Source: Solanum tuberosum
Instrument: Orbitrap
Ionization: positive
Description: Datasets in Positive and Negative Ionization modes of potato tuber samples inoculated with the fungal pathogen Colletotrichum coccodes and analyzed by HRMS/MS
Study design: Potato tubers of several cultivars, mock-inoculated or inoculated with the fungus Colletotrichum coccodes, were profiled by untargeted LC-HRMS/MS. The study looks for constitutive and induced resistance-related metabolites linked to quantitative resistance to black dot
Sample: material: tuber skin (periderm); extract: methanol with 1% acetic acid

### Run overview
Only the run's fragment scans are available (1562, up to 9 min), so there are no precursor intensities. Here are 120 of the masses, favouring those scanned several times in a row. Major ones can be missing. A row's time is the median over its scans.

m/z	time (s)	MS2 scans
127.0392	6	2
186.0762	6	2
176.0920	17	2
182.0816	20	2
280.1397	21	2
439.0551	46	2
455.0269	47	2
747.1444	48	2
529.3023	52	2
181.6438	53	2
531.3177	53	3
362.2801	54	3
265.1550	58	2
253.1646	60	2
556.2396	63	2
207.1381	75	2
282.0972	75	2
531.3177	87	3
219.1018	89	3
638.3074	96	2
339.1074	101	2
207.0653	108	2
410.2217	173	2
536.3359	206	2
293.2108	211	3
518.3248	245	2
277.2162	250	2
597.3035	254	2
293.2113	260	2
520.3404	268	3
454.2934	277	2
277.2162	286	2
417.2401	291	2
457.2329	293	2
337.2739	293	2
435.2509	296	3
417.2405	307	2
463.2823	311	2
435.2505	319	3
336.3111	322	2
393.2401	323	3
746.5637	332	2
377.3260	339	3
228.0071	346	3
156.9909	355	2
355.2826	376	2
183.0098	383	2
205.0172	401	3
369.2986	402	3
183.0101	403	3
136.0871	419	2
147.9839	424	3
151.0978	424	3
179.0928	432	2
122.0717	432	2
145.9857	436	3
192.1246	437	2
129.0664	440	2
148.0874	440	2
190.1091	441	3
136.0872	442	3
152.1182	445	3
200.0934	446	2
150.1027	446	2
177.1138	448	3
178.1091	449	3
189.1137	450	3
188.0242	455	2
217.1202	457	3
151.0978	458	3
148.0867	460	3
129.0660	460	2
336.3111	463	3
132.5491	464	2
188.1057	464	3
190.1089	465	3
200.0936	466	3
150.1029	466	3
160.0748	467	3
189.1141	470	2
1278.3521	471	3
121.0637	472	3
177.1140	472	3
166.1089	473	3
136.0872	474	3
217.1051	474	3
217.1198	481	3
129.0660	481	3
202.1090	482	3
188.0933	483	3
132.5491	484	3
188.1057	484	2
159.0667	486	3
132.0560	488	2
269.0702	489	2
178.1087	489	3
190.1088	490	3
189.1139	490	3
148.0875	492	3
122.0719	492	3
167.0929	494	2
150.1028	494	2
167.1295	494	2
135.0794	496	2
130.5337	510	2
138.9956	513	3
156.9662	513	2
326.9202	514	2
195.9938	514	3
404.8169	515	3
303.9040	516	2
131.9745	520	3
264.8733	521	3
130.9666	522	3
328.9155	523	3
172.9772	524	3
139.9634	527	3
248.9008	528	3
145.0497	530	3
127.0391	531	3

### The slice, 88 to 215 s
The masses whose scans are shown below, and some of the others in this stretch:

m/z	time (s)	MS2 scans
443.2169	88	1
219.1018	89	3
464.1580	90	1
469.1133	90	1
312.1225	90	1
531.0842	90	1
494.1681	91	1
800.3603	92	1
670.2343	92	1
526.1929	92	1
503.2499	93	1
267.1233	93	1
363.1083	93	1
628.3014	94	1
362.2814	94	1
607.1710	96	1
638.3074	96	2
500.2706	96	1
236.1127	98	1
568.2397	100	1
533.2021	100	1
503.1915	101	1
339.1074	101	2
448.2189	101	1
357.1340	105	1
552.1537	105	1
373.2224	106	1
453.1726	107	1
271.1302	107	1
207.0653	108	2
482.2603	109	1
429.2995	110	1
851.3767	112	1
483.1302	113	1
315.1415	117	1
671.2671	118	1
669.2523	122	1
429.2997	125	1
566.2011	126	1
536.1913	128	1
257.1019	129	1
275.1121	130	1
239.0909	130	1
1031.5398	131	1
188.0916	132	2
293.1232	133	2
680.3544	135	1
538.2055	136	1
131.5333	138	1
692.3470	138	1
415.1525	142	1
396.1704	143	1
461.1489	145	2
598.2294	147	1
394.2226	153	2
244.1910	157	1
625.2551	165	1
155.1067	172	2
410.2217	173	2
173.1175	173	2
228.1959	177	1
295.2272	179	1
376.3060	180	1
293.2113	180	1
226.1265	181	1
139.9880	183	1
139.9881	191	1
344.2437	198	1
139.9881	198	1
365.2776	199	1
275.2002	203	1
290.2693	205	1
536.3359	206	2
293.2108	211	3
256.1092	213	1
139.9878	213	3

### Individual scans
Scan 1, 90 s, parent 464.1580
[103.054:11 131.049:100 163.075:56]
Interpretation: Best ion formula, uncertain: C22H27N2O7S+. What was isolated is the M+1 isotope of that ion. Estimated probability 0.62.

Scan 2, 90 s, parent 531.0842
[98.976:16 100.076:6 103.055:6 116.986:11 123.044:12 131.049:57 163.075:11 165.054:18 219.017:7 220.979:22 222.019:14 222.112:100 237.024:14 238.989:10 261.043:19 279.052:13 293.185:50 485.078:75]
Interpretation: Precursor loses CH2O2 to 485.078. Small ions: 103.055 C8H7+, 100.076 C5H10NO+. Formula: undetermined. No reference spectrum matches.

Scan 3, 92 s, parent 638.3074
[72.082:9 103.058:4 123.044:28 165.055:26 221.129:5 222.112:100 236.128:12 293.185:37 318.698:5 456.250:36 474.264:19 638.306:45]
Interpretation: Tentatively O=C(CCc1ccc(O)c(O)c1)NCCCCN(CCCNC(=O)CCc1ccc(O)c(O)c1)C(=O)CCc1ccc(O)c(O)c1 (C34H43N3O9, [M+H]+). Estimated probability 0.56.
Structure candidates for C34H43N3O9 [M+H]+, most likely first:
O=C(CCc1ccc(O)c(O)c1)NCCCCN(CCCNC(=O)CCc1ccc(O)c(O)c1)C(=O)CCc1ccc(O)c(O)c1, p=0.56
O=C(CCc1ccc(O)c(O)c1)NCCCNCCCCN(C(=O)CCc1ccc(O)c(O)c1)C(=O)CCc1ccc(O)c(O)c1 (in silico), p=0.03
none of these, p=0.41
Assigned peaks:
72.082 = C4H10N+
123.044 = C7H7O2+
165.055 = C9H9O3+
221.129 = C12H17N2O2+
222.112 = C12H16NO3+
236.128 = C13H18NO3+
456.250 = C25H34N3O5+ (C9H10O4 lost)
638.306 = precursor

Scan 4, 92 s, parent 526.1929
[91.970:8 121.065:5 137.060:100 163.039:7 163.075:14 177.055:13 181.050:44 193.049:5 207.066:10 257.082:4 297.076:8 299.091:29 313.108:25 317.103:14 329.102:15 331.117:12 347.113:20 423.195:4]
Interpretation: Likely formula C24H28O12 ([M+NH4]+, ion C24H32NO12+). Estimated probability 0.82.
Assigned peaks:
121.065 = C8H9O+
137.060 = C8H9O2+
163.039 = C9H7O3+
163.075 = C10H11O2+
177.055 = C10H9O3+
181.050 = C9H9O4+
193.049 = C10H9O4+
207.066 = C11H11O4+
257.082 = C15H13O4+
299.091 = C17H15O5+
313.108 = C18H17O5+
317.103 = C17H17O6+
329.102 = C18H17O6+ (C6H15NO6 lost)
331.117 = C18H19O6+ (C6H13NO6 lost)
347.113 = C18H19O7+ (C6H13NO5 lost)

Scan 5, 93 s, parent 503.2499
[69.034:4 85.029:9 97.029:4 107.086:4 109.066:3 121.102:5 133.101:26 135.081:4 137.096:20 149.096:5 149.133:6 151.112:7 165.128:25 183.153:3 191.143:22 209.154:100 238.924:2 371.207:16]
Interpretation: [M+H]+ of C24H38O11; a weak lead is CC1=C(C=CC(C)OC2OC(COC3OCC(O)C(O)C3O)C(O)C(O)C2O)C(C)(C)CC(=O)C1 or something close to it. Estimated probability 0.50.
Structure candidates for C24H38O11 [M+H]+, most likely first:
CC1=C(C=CC(C)OC2OC(COC3OCC(O)C(O)C3O)C(O)C(O)C2O)C(C)(C)CC(=O)C1, p=0.25
CC1=CC(=O)CC(C)(C)C1C=CC(C)OC1OC(COC2OC(CO)C(O)C2O)C(O)C(O)C1O, p=0.07
CC1=C(C=CC(C)OC2OC(CO)C(O)C(O)C2OC2OCC(O)(CO)C2O)C(C)(C)CC(=O)C1, p=0.05
3-Oxo-alpha-ionol 9-[apiosyl-(1->6)-glucoside], CC1=CC(=O)CC(C)(C)C1C=CC(C)OC1OC(COC2OCC(O)(CO)C2O)C(O)C(O)C1O, p=0.03
none of these, p=0.60
Assigned peaks:
69.034 = C4H5O+
85.029 = C4H5O2+
107.086 = C8H11+
121.102 = C9H13+
133.101 = C10H13+
137.096 = C9H13O+
149.096 = C10H13O+
149.133 = C11H17+
151.112 = C10H15O+
165.128 = C11H17O+
191.143 = C13H19O+
209.154 = C13H21O2+
371.207 = C19H31O7+ (C5H8O4 lost)

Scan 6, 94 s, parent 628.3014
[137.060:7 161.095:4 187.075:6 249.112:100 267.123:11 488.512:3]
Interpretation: Likely formula C30H42O13 ([M+NH4]+, ion C30H46NO13+). Estimated probability 0.78.
Assigned peaks:
137.060 = C8H9O2+
187.075 = C12H11O2+
249.112 = C14H17O4+
267.123 = C14H19O5+

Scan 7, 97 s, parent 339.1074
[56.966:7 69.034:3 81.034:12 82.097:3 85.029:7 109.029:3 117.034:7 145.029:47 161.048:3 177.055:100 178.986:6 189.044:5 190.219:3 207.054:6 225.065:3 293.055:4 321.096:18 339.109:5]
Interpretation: [M+H-H2O]+ of C16H20O9; a weak lead is HY-N2723, COc1cc(C=CC(=O)OCC2OC(O)C(O)C(O)C2O)ccc1O or something close to it. Estimated probability 0.51.
Structure candidates for C16H20O9 [M+H-H2O]+, most likely first:
HY-N2723, COc1cc(C=CC(=O)OCC2OC(O)C(O)C(O)C2O)ccc1O, p=0.19
Feruloyl Hexoside, COc1cc(C=CC(=O)OC2OC(CO)C(O)C(O)C2O)ccc1O, p=0.14
none of these, p=0.67
Assigned peaks:
81.034 = C5H5O+
85.029 = C4H5O2+
117.034 = C8H5O+
145.029 = C9H5O2+ (C7H14O6 lost)
177.055 = C10H9O3+ (C6H10O5 lost)
321.096 = C16H17O7+ (H2O lost)
339.109 = precursor

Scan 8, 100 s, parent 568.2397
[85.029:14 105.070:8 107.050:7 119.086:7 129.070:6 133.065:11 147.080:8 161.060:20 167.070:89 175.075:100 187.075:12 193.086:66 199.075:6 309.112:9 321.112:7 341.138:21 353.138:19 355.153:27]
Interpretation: [M+NH4]+ of C27H34O12; a weak lead is COc1cc(C2Oc3c(OC)cc(C=CCO)cc3C2COC2OC(CO)C(O)C(O)C2O)cc(OC)c1O or something close to it. Estimated probability 0.52. Class: 2-arylbenzofuran flavonoids.
Assigned peaks:
85.029 = C4H5O2+
105.070 = C8H9+
107.050 = C7H7O+
119.086 = C9H11+
129.070 = C10H9+
133.065 = C9H9O+
147.080 = C10H11O+
161.060 = C10H9O2+
167.070 = C9H11O3+
175.075 = C11H11O2+
187.075 = C12H11O2+
193.086 = C11H13O3+
199.075 = C13H11O2+
309.112 = C19H17O4+
341.138 = C20H21O5+
355.153 = C21H23O5+

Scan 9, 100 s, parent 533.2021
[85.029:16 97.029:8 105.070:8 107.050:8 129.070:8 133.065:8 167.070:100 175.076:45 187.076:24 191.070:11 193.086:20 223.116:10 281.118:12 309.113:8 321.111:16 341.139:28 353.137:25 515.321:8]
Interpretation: Appears at about the same time as scan 8, and together they fit one molecule, C27H34O12, as [M+NH4]+ there and [M+H-H2O]+ here. [M+H-H2O]+ of C27H34O12; a weak lead is COc1cc(C2Oc3c(OC)cc(C=CCO)cc3C2COC2OC(CO)C(O)C(O)C2O)cc(OC)c1O or something close to it. Estimated probability 0.51.
Assigned peaks:
85.029 = C4H5O2+
97.029 = C5H5O2+
105.070 = C8H9+
107.050 = C7H7O+
129.070 = C10H9+
133.065 = C9H9O+
167.070 = C9H11O3+
175.076 = C11H11O2+
187.076 = C12H11O2+
191.070 = C11H11O3+
193.086 = C11H13O3+
281.118 = C18H17O3+
309.113 = C19H17O4+
321.111 = C20H17O4+
341.139 = C20H21O5+ (C7H12O6 lost)

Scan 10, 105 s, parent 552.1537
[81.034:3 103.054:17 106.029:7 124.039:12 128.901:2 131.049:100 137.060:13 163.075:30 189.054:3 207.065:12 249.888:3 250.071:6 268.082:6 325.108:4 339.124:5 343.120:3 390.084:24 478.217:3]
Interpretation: Small ions: 103.054 C8H7+. Formula candidates: C21H30NO16+, score 0.11. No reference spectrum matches.

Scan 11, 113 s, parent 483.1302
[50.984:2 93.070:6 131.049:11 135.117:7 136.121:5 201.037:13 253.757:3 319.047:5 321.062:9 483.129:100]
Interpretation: Small ions: 135.117 C10H15+, 93.070 C7H9+. Formula: undetermined. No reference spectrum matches.

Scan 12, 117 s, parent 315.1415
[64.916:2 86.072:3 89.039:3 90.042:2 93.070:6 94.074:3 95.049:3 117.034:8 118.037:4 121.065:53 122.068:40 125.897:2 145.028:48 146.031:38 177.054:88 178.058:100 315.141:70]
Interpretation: Best ion formula, uncertain: C18H20NO4+. What was isolated is the M+1 isotope of that ion. Estimated probability 0.72.

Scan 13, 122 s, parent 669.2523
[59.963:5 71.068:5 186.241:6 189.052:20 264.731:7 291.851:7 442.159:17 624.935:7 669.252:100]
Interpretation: Best ion formula, uncertain: C33H42NaO13+. A better scan would help confirm this. Estimated probability 0.70.
Assigned peaks:
189.052 = C9H10NaO3+
442.159 = C22H27NaO8+•
669.252 = precursor

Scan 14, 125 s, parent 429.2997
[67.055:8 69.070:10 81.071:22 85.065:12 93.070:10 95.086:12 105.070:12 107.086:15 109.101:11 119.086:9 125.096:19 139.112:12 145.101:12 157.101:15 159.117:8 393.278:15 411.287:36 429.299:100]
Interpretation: Ion formula C27H41O4+; adduct and structure open. Estimated probability 1.00.
Assigned peaks:
67.055 = C5H7+
69.070 = C5H9+
81.071 = C6H9+
85.065 = C5H9O+
93.070 = C7H9+
95.086 = C7H11+
105.070 = C8H9+
107.086 = C8H11+
109.101 = C8H13+
119.086 = C9H11+
125.096 = C8H13O+
139.112 = C9H15O+
145.101 = C11H13+
157.101 = C12H13+
159.117 = C12H15+
393.278 = C27H37O2+ (2 H2O lost)
429.299 = precursor

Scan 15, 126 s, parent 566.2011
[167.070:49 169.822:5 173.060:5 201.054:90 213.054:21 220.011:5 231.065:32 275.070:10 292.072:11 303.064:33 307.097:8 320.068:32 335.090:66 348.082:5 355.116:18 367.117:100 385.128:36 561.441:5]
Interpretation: Best ion formula, uncertain: C30H32NO10+. Estimated probability 0.77.
Assigned peaks:
167.070 = C9H11O3+
173.060 = C11H9O2+
201.054 = C12H9O3+
213.054 = C13H9O3+
231.065 = C13H11O4+
275.070 = C18H11O3+
292.072 = C18H12O4+•
307.097 = C19H15O4+
320.068 = C19H12O5+•
335.090 = C20H15O5+
355.116 = C20H19O6+
367.117 = C21H19O6+ (C9H13NO4 lost)
385.128 = C21H21O7+ (C9H11NO3 lost)

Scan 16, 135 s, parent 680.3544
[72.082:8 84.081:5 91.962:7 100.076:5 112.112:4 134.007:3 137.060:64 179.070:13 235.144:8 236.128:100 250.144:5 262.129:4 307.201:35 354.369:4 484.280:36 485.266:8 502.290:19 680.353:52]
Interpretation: Small ions: 100.076 C5H10NO+, 84.081 C5H10N+, 72.082 C4H10N+. Formula: undetermined. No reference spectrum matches.

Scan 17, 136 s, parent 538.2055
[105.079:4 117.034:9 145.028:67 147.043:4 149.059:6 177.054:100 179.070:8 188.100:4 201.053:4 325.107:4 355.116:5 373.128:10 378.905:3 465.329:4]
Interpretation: Best ion formula, uncertain: C29H32NO9+. Estimated probability 0.81.
Assigned peaks:
117.034 = C8H5O+
145.028 = C9H5O2+
149.059 = C9H9O2+
177.054 = C10H9O3+
179.070 = C10H11O3+
325.107 = C19H17O5+
373.128 = C20H21O7+ (C9H11NO2 lost)

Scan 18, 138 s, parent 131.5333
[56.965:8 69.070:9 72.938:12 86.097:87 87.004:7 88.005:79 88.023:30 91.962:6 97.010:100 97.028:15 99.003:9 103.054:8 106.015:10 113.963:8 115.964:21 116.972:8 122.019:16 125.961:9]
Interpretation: Formula: undetermined. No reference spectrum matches.

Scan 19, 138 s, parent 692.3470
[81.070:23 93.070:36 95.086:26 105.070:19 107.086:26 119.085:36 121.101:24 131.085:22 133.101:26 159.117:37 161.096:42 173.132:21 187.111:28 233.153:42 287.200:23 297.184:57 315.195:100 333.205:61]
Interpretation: Best ion formula, uncertain: C32H54NO15+. Estimated probability 0.69.
Assigned peaks:
81.070 = C6H9+
93.070 = C7H9+
95.086 = C7H11+
105.070 = C8H9+
107.086 = C8H11+
119.085 = C9H11+
121.101 = C9H13+
131.085 = C10H11+
133.101 = C10H13+
159.117 = C12H15+
161.096 = C11H13O+
173.132 = C13H17+
233.153 = C15H21O2+
287.200 = C19H27O2+
297.184 = C20H25O2+
315.195 = C20H27O3+

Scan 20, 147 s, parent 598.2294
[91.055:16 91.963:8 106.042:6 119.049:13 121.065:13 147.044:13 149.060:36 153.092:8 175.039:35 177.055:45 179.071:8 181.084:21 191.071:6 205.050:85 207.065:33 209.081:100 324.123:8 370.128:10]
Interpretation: Small ions: 91.055 C7H7+. Formula candidates: C31H36NO11+, score 0.39. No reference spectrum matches.

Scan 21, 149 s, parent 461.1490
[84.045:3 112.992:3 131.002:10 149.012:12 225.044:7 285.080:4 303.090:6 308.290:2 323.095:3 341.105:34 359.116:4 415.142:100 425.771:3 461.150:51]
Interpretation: Formula candidates: C23H26ClN2O6+, score 0.12. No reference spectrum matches.

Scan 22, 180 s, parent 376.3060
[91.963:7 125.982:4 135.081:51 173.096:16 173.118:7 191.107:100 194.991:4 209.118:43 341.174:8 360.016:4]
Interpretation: Formula candidates: C20H42NO5+, score 0.62. Under C20H42NO5+: fragments: 191.107 C12H15O2+, 173.118 C9H17O3+, 173.096 C12H13O+, 135.081 C9H11O+. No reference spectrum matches.

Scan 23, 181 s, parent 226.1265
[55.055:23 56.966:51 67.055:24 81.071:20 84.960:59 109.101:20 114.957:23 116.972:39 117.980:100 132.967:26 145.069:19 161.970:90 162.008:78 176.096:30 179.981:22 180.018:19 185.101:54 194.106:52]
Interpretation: Small ions: 109.101 C8H13+, 81.071 C6H9+, 67.055 C5H7+, 55.055 C4H7+. Formula: undetermined. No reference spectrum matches.

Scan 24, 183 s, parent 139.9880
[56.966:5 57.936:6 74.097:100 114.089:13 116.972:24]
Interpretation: Likely inorganic or metal-containing ion. A better scan would help confirm this. Estimated probability 0.78.

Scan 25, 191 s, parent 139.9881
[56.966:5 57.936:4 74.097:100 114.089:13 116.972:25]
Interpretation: Likely inorganic or metal-containing ion. A better scan would help confirm this. Estimated probability 0.78.

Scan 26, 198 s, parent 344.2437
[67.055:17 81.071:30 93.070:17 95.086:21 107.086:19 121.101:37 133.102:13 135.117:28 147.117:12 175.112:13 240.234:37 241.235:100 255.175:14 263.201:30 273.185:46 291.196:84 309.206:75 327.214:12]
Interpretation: Ion formula C18H34NO5+; adduct and structure open. Estimated probability 0.99.
Assigned peaks:
67.055 = C5H7+
81.071 = C6H9+
93.070 = C7H9+
95.086 = C7H11+
107.086 = C8H11+
121.101 = C9H13+
133.102 = C10H13+
135.117 = C10H15+
147.117 = C11H15+
175.112 = C12H15O+
240.234 = C15H30NO+ (C3H4O4 lost)
255.175 = C18H23O+
263.201 = C17H27O2+
273.185 = C18H25O2+
291.196 = C18H27O3+ (2 H2O + NH3 lost)
309.206 = C18H29O4+ (H2O + NH3 lost)

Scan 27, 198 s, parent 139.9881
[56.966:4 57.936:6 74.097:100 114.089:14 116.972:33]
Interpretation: Likely inorganic or metal-containing ion. A better scan would help confirm this. Estimated probability 0.77.

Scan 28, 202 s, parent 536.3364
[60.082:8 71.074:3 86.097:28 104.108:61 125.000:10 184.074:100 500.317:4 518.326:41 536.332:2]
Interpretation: A weak lead: LPC 18:2;O, C26H50NO8P, [M+H]+. Estimated probability 0.95.
Assigned peaks:
60.082 = C3H10N+
86.097 = C5H12N+
104.108 = C5H14NO+
125.000 = C2H6O4P+
184.074 = C5H15NO4P+
518.326 = C26H49NO7P+ (H2O lost)
536.332 = precursor

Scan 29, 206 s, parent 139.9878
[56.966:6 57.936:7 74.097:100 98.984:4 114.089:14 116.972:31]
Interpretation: Likely inorganic or metal-containing ion. A better scan would help confirm this. Estimated probability 0.77.

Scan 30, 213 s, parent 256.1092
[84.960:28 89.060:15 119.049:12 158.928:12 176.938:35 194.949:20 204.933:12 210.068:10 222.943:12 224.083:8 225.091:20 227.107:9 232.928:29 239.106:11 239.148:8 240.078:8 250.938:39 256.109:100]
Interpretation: Precursor loses CH4O to 224.083, C2H6O to 210.068. Small ions: 89.060 C4H9O2+. Formula: undetermined. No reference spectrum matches.

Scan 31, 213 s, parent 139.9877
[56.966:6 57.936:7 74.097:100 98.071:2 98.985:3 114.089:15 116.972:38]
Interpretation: Likely inorganic or metal-containing ion. A better scan would help confirm this. Estimated probability 0.77.

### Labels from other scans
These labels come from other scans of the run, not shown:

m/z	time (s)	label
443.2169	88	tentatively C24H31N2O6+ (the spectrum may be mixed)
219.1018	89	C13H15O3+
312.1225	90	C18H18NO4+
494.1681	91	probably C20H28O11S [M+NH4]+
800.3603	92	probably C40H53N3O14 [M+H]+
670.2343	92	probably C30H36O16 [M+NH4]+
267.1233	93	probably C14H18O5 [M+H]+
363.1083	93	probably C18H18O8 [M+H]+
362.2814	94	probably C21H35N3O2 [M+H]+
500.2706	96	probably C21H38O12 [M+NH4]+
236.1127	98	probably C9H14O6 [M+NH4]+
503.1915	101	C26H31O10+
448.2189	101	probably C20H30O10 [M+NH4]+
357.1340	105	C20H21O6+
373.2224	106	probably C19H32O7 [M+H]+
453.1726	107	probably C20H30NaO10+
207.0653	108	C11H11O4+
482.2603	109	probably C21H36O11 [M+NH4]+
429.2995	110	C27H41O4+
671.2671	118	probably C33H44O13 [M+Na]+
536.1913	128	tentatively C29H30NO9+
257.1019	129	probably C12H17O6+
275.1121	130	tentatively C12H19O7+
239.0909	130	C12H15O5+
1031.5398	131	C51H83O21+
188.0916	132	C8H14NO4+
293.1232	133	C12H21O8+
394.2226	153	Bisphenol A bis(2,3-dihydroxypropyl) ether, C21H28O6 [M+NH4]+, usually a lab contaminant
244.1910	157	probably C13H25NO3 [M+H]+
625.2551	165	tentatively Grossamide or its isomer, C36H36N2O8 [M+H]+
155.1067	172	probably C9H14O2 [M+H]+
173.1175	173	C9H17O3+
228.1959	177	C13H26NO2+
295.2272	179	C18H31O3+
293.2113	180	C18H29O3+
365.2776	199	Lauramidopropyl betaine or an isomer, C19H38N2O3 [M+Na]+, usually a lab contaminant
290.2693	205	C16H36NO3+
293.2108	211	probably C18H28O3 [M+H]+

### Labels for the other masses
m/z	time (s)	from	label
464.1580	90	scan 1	perhaps an isotope peak of C22H27N2O7S+
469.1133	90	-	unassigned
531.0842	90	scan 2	unassigned
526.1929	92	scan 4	probably C24H28O12 [M+NH4]+
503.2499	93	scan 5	tentatively CC1=C(C=CC(C)OC2OC(COC3OCC(O)C(O)C3O)C(O)C(O)C2O)C(C)(C)CC(=O)C1 or an isomer, C24H38O11 [M+H]+
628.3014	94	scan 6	probably C30H42O13 [M+NH4]+
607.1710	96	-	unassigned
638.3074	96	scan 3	tentatively O=C(CCc1ccc(O)c(O)c1)NCCCCN(CCCNC(=O)CCc1ccc(O)c(O)c1)C(=O)CCc1ccc(O)c(O)c1, C34H43N3O9 [M+H]+
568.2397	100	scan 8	tentatively COc1cc(C2Oc3c(OC)cc(C=CCO)cc3C2COC2OC(CO)C(O)C(O)C2O)cc(OC)c1O or an isomer, C27H34O12 [M+NH4]+
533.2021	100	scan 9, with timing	probably [M+H-H2O]+ of the molecule that gives 568.2397 (C27H34O12)
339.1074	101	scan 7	tentatively HY-N2723 or an isomer, C16H20O9 [M+H-H2O]+
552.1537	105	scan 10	unassigned
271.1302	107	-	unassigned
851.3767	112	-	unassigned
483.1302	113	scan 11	unassigned
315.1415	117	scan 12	perhaps an isotope peak of C18H20NO4+
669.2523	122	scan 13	tentatively C33H42NaO13+
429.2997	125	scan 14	C27H41O4+
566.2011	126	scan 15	tentatively C30H32NO10+
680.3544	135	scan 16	unassigned
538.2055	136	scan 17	tentatively C29H32NO9+
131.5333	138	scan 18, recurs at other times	unassigned (perhaps background, or a peak's tail)
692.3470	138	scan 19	tentatively C32H54NO15+
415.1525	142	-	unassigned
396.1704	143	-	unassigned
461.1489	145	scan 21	unassigned
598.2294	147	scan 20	unassigned
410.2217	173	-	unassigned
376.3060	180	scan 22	unassigned
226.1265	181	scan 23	unassigned
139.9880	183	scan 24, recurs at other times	probably an inorganic or metal-containing ion (perhaps background, or a peak's tail)
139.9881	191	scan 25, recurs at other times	probably an inorganic or metal-containing ion (perhaps background, or a peak's tail)
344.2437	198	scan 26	C18H34NO5+
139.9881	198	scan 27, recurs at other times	probably an inorganic or metal-containing ion (perhaps background, or a peak's tail)
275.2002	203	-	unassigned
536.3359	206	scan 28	tentatively LPC 18:2;O, C26H50NO8P [M+H]+
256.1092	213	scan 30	unassigned
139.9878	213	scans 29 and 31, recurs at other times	probably an inorganic or metal-containing ion (perhaps background, or a peak's tail)

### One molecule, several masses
- At 100 s, 2 masses probably come from one molecule, tentatively COc1cc(C2Oc3c(OC)cc(C=CCO)cc3C2COC2OC(CO)C(O)C(O)C2O)cc(OC)c1O or an isomer (C27H34O12): 568.2397 [M+NH4]+ and 533.2021 [M+H-H2O]+.